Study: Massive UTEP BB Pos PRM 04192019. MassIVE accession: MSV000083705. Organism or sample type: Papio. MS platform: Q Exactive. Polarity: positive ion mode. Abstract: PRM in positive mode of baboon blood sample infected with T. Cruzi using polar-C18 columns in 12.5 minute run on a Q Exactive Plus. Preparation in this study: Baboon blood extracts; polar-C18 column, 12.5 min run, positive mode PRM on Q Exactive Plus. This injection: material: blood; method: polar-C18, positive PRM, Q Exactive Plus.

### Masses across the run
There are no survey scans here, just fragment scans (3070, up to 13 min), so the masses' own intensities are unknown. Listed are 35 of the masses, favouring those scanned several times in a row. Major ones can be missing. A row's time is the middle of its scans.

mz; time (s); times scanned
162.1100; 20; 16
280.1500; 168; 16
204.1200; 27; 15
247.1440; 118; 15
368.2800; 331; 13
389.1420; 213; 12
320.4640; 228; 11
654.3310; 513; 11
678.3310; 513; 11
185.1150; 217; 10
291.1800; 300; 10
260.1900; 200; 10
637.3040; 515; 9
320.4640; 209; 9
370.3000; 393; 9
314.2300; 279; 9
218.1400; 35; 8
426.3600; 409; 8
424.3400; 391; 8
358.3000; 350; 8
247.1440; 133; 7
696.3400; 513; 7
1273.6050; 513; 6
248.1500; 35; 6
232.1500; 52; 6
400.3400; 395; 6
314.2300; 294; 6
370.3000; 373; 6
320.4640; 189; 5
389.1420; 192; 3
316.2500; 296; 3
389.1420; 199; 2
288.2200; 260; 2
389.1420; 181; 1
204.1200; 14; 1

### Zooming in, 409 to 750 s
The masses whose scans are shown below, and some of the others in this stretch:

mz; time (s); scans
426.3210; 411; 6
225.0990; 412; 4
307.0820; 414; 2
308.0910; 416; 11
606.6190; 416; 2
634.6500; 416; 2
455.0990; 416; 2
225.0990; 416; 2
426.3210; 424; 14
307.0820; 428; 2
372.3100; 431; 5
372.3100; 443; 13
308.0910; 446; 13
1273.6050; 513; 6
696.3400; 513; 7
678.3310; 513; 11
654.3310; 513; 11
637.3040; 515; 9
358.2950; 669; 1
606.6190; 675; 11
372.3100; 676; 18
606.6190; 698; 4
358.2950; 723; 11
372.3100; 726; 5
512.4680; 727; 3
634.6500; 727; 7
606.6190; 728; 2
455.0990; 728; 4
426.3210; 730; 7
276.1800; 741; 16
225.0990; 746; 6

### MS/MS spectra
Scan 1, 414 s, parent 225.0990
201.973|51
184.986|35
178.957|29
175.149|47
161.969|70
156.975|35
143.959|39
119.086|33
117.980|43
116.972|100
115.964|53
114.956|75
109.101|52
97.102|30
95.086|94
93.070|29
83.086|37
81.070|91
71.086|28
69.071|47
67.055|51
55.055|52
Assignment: Likely inorganic or metal-containing ion. This scan alone may not settle the call.

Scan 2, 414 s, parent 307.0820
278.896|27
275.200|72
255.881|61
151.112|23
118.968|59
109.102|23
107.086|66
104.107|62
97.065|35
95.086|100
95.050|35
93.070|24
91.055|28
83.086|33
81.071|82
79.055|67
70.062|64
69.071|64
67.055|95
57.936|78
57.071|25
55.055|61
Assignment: Low-mass fragments fit 109.102 C8H13+, 107.086 C8H11+, 104.107 C5H14NO+, 95.086 C7H11+, 93.070 C7H9+, 91.055 C7H7+, 83.086 C6H11+, 81.071 C6H9+, 79.055 C6H7+, 69.071 C5H9+, 67.055 C5H7+, 57.071 C4H9+, 55.055 C4H7+. Formula: undetermined. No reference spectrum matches.

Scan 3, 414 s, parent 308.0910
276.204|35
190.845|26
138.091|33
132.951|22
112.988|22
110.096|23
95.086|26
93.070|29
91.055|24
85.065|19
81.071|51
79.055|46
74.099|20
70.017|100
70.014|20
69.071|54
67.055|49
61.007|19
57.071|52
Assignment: Low-mass fragments fit 95.086 C7H11+, 93.070 C7H9+, 91.055 C7H7+, 81.071 C6H9+, 79.055 C6H7+, 69.071 C5H9+, 67.055 C5H7+, 57.071 C4H9+. Tentative formulas, best first: C10H18N3O6S+, score 0.16. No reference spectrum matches.

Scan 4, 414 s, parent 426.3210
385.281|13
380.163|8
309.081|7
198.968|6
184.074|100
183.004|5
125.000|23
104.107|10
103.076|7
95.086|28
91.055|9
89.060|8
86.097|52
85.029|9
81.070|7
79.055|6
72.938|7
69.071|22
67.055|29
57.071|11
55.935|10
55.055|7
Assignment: Low-mass fragments fit 104.107 C5H14NO+, 95.086 C7H11+, 91.055 C7H7+, 89.060 C4H9O2+, 86.097 C5H12N+, 85.029 C4H5O2+, 81.070 C6H9+, 79.055 C6H7+, 69.071 C5H9+, 67.055 C5H7+, 57.071 C4H9+, 55.055 C4H7+. Formula: undetermined. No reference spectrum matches.

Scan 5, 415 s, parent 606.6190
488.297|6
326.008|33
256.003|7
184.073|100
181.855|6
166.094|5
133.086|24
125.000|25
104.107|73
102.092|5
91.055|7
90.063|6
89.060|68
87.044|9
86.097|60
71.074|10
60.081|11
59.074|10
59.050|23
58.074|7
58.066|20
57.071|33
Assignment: Low-mass fragments fit 104.107 C5H14NO+, 91.055 C7H7+, 89.060 C4H9O2+, 87.044 C4H7O2+, 86.097 C5H12N+, 60.081 C3H10N+, 59.050 C3H7O+, 58.066 C3H8N+, 57.071 C4H9+. Formula: undetermined. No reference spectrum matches.

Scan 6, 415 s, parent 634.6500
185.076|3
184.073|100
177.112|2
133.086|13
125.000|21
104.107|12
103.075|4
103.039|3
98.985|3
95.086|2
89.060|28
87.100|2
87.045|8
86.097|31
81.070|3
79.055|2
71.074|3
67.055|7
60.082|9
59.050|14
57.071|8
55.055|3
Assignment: Low-mass fragments fit 104.107 C5H14NO+, 89.060 C4H9O2+, 87.045 C4H7O2+, 86.097 C5H12N+, 67.055 C5H7+, 60.082 C3H10N+, 59.050 C3H7O+, 57.071 C4H9+. Formula: undetermined. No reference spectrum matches.

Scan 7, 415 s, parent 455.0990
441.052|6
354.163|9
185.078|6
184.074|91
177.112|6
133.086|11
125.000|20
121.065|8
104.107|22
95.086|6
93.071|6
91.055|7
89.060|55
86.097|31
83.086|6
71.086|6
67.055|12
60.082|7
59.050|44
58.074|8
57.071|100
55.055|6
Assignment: Low-mass fragments fit 104.107 C5H14NO+, 95.086 C7H11+, 93.071 C7H9+, 91.055 C7H7+, 89.060 C4H9O2+, 86.097 C5H12N+, 83.086 C6H11+, 71.086 C5H11+, 67.055 C5H7+, 60.082 C3H10N+, 59.050 C3H7O+, 57.071 C4H9+, 55.055 C4H7+. Formula: undetermined. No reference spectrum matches.

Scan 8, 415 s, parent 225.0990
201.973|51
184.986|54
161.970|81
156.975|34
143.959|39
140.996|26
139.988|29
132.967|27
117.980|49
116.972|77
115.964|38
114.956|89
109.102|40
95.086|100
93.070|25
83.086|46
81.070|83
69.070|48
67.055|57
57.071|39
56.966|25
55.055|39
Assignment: Likely inorganic or metal-containing ion. This scan alone may not settle the call.

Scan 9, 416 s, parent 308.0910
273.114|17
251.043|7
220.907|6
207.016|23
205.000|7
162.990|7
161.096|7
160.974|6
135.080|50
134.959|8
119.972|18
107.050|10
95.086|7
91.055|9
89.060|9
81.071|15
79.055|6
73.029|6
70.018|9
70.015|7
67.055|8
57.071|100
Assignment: Low-mass fragments fit 95.086 C7H11+, 91.055 C7H7+, 89.060 C4H9O2+, 81.071 C6H9+, 79.055 C6H7+, 73.029 C3H5O2+, 67.055 C5H7+, 57.071 C4H9+. Formula: undetermined. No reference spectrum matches.

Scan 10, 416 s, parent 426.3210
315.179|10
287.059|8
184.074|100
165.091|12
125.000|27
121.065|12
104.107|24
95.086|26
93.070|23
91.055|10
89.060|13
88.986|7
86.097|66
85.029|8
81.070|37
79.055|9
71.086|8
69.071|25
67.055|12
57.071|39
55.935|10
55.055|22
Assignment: Low-mass fragments fit 104.107 C5H14NO+, 95.086 C7H11+, 93.070 C7H9+, 91.055 C7H7+, 89.060 C4H9O2+, 86.097 C5H12N+, 85.029 C4H5O2+, 81.070 C6H9+, 79.055 C6H7+, 71.086 C5H11+, 69.071 C5H9+, 67.055 C5H7+, 57.071 C4H9+, 55.055 C4H7+. Formula: undetermined. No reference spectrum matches.

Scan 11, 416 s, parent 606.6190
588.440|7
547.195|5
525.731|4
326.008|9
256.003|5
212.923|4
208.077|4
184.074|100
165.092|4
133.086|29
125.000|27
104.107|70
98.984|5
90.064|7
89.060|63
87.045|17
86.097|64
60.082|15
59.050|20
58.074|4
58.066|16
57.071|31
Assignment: Low-mass fragments fit 104.107 C5H14NO+, 89.060 C4H9O2+, 87.045 C4H7O2+, 86.097 C5H12N+, 60.082 C3H10N+, 59.050 C3H7O+, 58.066 C3H8N+, 57.071 C4H9+. Formula: undetermined. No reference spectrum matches.

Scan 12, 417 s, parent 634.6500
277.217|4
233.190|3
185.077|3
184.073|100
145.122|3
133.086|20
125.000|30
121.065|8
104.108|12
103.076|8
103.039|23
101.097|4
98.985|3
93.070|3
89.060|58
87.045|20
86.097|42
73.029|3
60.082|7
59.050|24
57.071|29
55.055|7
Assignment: Low-mass fragments fit 104.108 C5H14NO+, 103.039 C4H7O3+, 89.060 C4H9O2+, 87.045 C4H7O2+, 86.097 C5H12N+, 60.082 C3H10N+, 59.050 C3H7O+, 57.071 C4H9+, 55.055 C4H7+. Formula: undetermined. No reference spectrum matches.

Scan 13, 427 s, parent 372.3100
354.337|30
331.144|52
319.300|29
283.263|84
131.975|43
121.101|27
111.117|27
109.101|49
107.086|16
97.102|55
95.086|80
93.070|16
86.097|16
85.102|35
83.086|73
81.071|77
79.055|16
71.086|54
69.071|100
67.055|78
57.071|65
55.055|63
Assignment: Composition C21H42NO4+; not identified further.
Annotated peaks:
  m/z 55.055 C4H7+
  m/z 57.071 C4H9+
  m/z 67.055 C5H7+
  m/z 69.071 C5H9+
  m/z 71.086 C5H11+
  m/z 79.055 C6H7+
  m/z 81.071 C6H9+
  m/z 83.086 C6H11+
  m/z 85.102 C6H13+
  m/z 86.097 C5H12N+
  m/z 93.070 C7H9+
  m/z 95.086 C7H11+
  m/z 97.102 C7H13+
  m/z 107.086 C8H11+
  m/z 109.101 C8H13+
  m/z 111.117 C8H15+
  m/z 121.101 C9H13+
  m/z 283.263 C18H35O2+ loss of C3H7NO2

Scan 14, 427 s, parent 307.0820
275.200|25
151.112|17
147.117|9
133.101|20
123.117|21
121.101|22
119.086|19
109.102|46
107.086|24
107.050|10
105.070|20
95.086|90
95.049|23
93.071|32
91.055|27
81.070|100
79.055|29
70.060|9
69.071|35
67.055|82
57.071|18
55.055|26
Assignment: Level 4: C15H14O7 | [M+H]+.
Annotated peaks:
  m/z 55.055 C4H7+
  m/z 57.071 C4H9+
  m/z 67.055 C5H7+
  m/z 69.071 C5H9+
  m/z 79.055 C6H7+
  m/z 81.070 C6H9+
  m/z 91.055 C7H7+
  m/z 93.071 C7H9+
  m/z 95.049 C6H7O+
  m/z 95.086 C7H11+
  m/z 105.070 C8H9+
  m/z 107.050 C7H7O+
  m/z 107.086 C8H11+ loss of C7H4O7
  m/z 119.086 C9H11+ loss of C6H4O7

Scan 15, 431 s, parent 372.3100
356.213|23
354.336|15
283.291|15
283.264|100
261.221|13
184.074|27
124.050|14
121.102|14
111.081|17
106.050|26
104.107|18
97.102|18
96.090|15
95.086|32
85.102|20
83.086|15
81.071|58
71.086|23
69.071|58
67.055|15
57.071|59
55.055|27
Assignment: Composition C21H42NO4+; not identified further.
Annotated peaks:
  m/z 55.055 C4H7+
  m/z 57.071 C4H9+
  m/z 67.055 C5H7+
  m/z 69.071 C5H9+
  m/z 71.086 C5H11+
  m/z 81.071 C6H9+
  m/z 83.086 C6H11+
  m/z 85.102 C6H13+
  m/z 95.086 C7H11+
  m/z 97.102 C7H13+
  m/z 104.107 C5H14NO+
  m/z 106.050 C3H8NO3+
  m/z 111.081 C7H11O+
  m/z 121.102 C9H13+
  m/z 261.221 C18H29O+
  m/z 283.264 C18H35O2+ loss of C3H7NO2

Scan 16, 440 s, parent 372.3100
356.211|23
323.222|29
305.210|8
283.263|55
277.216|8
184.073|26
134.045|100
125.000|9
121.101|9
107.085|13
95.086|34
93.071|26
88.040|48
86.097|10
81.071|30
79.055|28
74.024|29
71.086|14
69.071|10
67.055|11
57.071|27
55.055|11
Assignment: Composition C21H42NO4+; not identified further. Likely class: Carboxylic acids and derivatives.
Annotated peaks:
  m/z 55.055 C4H7+
  m/z 57.071 C4H9+
  m/z 67.055 C5H7+
  m/z 69.071 C5H9+
  m/z 71.086 C5H11+
  m/z 74.024 C2H4NO2+
  m/z 79.055 C6H7+
  m/z 81.071 C6H9+
  m/z 86.097 C5H12N+
  m/z 88.040 C3H6NO2+
  m/z 93.071 C7H9+
  m/z 95.086 C7H11+
  m/z 107.085 C8H11+
  m/z 121.101 C9H13+
  m/z 134.045 C4H8NO4+
  m/z 277.216 C18H29O2+
  m/z 283.263 C18H35O2+ loss of C3H7NO2

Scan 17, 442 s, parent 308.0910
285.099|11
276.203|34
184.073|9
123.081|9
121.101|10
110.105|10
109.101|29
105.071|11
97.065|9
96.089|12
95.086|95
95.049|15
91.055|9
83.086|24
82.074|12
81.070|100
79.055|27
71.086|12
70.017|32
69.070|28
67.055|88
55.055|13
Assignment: The ion is best explained as C18H14NO4+.
Annotated peaks:
  m/z 55.055 C4H7+
  m/z 67.055 C5H7+
  m/z 79.055 C6H7+
  m/z 91.055 C7H7+
  m/z 95.049 C6H7O+
  m/z 105.071 C8H9+

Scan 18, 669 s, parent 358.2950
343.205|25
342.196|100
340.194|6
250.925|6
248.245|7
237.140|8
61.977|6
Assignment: Best ion formula, uncertain: C20H40NO4+. This ion alone may not settle the call.

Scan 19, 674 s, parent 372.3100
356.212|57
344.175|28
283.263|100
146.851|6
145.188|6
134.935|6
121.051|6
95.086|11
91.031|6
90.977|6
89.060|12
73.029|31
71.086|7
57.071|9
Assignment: Best ion formula, uncertain: C21H42NO4+. The call may need more than this one scan.
Annotated peaks:
  m/z 57.071 C4H9+
  m/z 71.086 C5H11+
  m/z 73.029 C3H5O2+
  m/z 95.086 C7H11+
  m/z 121.051 C4H9O4+
  m/z 283.263 C18H35O2+ loss of C3H7NO2

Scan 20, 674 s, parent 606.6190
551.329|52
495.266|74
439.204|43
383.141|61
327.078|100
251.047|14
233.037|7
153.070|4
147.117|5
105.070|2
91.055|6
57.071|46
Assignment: Low-mass fragments fit 147.117 C11H15+, 91.055 C7H7+, 57.071 C4H9+. Formula: undetermined. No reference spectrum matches.

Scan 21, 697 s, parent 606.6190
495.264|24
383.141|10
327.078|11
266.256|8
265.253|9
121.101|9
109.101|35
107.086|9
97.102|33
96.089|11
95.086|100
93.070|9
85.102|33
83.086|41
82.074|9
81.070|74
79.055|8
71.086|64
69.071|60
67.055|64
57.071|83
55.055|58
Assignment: Tentative formulas, best first: C40H80NO2+, score 0.67. If C40H80NO2+: fragment formulas: 265.253 C18H33O+, 121.101 C9H13+, 109.101 C8H13+, 107.086 C8H11+, 97.102 C7H13+, 95.086 C7H11+, 93.070 C7H9+, 85.102 C6H13+, 83.086 C6H11+, 81.070 C6H9+, 79.055 C6H7+, 71.086 C5H11+, 69.071 C5H9+, 67.055 C5H7+, 57.071 C4H9+, 55.055 C4H7+. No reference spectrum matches.

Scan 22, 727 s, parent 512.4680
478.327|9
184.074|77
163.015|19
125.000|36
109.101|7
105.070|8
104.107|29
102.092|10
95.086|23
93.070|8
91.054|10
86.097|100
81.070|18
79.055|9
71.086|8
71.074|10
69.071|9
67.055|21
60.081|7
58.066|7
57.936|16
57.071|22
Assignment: Low-mass fragments fit 109.101 C8H13+, 105.070 C8H9+, 104.107 C5H14NO+, 95.086 C7H11+, 93.070 C7H9+, 91.054 C7H7+, 86.097 C5H12N+, 81.070 C6H9+, 79.055 C6H7+, 71.086 C5H11+, 69.071 C5H9+, 67.055 C5H7+, 60.081 C3H10N+, 58.066 C3H8N+, 57.071 C4H9+. Formula: undetermined. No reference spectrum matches.

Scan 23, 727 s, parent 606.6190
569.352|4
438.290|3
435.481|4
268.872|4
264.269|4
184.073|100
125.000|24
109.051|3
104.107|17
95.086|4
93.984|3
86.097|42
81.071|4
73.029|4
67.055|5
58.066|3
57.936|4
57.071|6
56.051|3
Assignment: Low-mass fragments fit 104.107 C5H14NO+, 86.097 C5H12N+, 67.055 C5H7+, 57.071 C4H9+. Formula: undetermined. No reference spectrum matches.

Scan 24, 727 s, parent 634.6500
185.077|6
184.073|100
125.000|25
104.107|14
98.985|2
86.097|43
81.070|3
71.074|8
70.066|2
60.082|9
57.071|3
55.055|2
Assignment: Likely inorganic or metal-containing ion. This scan alone may not settle the call.

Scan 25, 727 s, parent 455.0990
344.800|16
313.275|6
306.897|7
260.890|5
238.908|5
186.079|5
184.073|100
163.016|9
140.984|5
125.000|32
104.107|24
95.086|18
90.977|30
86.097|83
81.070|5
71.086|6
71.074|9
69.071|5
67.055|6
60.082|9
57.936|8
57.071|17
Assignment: Likely inorganic or metal-containing ion. This scan alone may not settle the call.

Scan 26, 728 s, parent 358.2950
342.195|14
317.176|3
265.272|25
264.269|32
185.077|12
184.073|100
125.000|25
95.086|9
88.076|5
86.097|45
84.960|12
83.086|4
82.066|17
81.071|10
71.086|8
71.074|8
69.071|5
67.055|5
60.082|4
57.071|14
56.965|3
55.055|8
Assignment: Low-mass fragments fit 95.086 C7H11+, 86.097 C5H12N+, 82.066 C5H8N+, 81.071 C6H9+, 71.086 C5H11+, 57.071 C4H9+, 55.055 C4H7+. Formula: undetermined. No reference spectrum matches.

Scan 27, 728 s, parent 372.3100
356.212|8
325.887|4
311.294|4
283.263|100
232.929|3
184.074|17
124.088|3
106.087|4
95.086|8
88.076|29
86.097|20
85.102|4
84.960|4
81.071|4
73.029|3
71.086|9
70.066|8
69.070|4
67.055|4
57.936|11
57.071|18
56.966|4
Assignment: Best ion formula, uncertain: C21H42NO4+. This scan alone may not settle the call.
Annotated peaks:
  m/z 57.071 C4H9+
  m/z 67.055 C5H7+
  m/z 70.066 C4H8N+
  m/z 71.086 C5H11+
  m/z 86.097 C5H12N+
  m/z 88.076 C4H10NO+
  m/z 95.086 C7H11+
  m/z 106.087 C4H12NO2+
  m/z 283.263 C18H35O2+ loss of C3H7NO2
  m/z 311.294 C20H39O2+ loss of CH3NO2

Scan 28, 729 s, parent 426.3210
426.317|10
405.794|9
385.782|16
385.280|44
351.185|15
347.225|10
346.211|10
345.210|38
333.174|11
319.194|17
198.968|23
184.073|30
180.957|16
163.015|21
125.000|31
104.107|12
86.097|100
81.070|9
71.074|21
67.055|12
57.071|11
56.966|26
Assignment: Low-mass fragments fit 104.107 C5H14NO+, 86.097 C5H12N+, 81.070 C6H9+, 67.055 C5H7+, 57.071 C4H9+. Formula: undetermined. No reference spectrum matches.

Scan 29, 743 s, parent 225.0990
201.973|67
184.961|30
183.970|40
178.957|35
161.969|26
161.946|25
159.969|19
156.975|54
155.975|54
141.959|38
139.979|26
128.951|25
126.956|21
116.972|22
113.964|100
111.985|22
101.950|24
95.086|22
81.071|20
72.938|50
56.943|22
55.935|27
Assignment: Likely inorganic or metal-containing ion.

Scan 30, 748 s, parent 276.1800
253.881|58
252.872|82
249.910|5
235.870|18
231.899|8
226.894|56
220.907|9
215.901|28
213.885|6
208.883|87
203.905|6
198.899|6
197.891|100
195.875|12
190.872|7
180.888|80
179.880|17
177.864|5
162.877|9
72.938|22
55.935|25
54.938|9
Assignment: Likely inorganic or metal-containing ion.

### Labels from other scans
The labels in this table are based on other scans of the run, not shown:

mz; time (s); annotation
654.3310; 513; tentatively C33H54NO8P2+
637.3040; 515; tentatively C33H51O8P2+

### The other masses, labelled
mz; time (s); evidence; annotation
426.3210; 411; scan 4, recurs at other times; not assigned (perhaps background, or a peak's tail)
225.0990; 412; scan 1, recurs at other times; probably an inorganic or metal-containing ion (perhaps background, or a peak's tail)
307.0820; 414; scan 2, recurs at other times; not assigned (perhaps background, or a peak's tail)
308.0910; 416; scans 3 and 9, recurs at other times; not assigned (perhaps background, or a peak's tail)
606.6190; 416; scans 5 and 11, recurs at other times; not assigned (perhaps background, or a peak's tail)
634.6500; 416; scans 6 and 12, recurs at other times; not assigned (perhaps background, or a peak's tail)
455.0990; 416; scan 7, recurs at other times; not assigned (perhaps background, or a peak's tail)
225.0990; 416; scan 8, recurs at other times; probably an inorganic or metal-containing ion (perhaps background, or a peak's tail)
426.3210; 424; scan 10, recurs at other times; not assigned (perhaps background, or a peak's tail)
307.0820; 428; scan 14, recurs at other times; probably C15H14O7 [M+H]+ (perhaps background, or a peak's tail)
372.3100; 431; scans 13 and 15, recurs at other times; C21H42NO4+ (perhaps background, or a peak's tail)
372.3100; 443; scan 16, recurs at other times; C21H42NO4+ (perhaps background, or a peak's tail)
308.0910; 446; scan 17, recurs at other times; C18H14NO4+ (perhaps background, or a peak's tail)
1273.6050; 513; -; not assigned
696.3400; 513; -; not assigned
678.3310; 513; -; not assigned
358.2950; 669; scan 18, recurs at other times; tentatively C20H40NO4+ (perhaps background, or a peak's tail)
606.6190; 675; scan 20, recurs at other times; not assigned (perhaps background, or a peak's tail)
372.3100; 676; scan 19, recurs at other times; tentatively C21H42NO4+ (perhaps background, or a peak's tail)
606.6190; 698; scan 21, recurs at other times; not assigned (perhaps background, or a peak's tail)
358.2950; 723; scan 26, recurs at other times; not assigned (perhaps background, or a peak's tail)
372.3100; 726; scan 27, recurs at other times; tentatively C21H42NO4+ (perhaps background, or a peak's tail)
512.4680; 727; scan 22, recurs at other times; not assigned (perhaps background, or a peak's tail)
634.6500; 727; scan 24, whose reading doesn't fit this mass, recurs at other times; not assigned (perhaps background, or a peak's tail)
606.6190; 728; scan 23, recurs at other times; not assigned (perhaps background, or a peak's tail)
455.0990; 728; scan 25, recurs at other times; probably an inorganic or metal-containing ion (perhaps background, or a peak's tail)
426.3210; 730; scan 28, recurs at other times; not assigned (perhaps background, or a peak's tail)
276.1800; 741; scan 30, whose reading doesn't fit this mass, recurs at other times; not assigned (perhaps background, or a peak's tail)
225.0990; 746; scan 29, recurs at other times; probably an inorganic or metal-containing ion (perhaps background, or a peak's tail)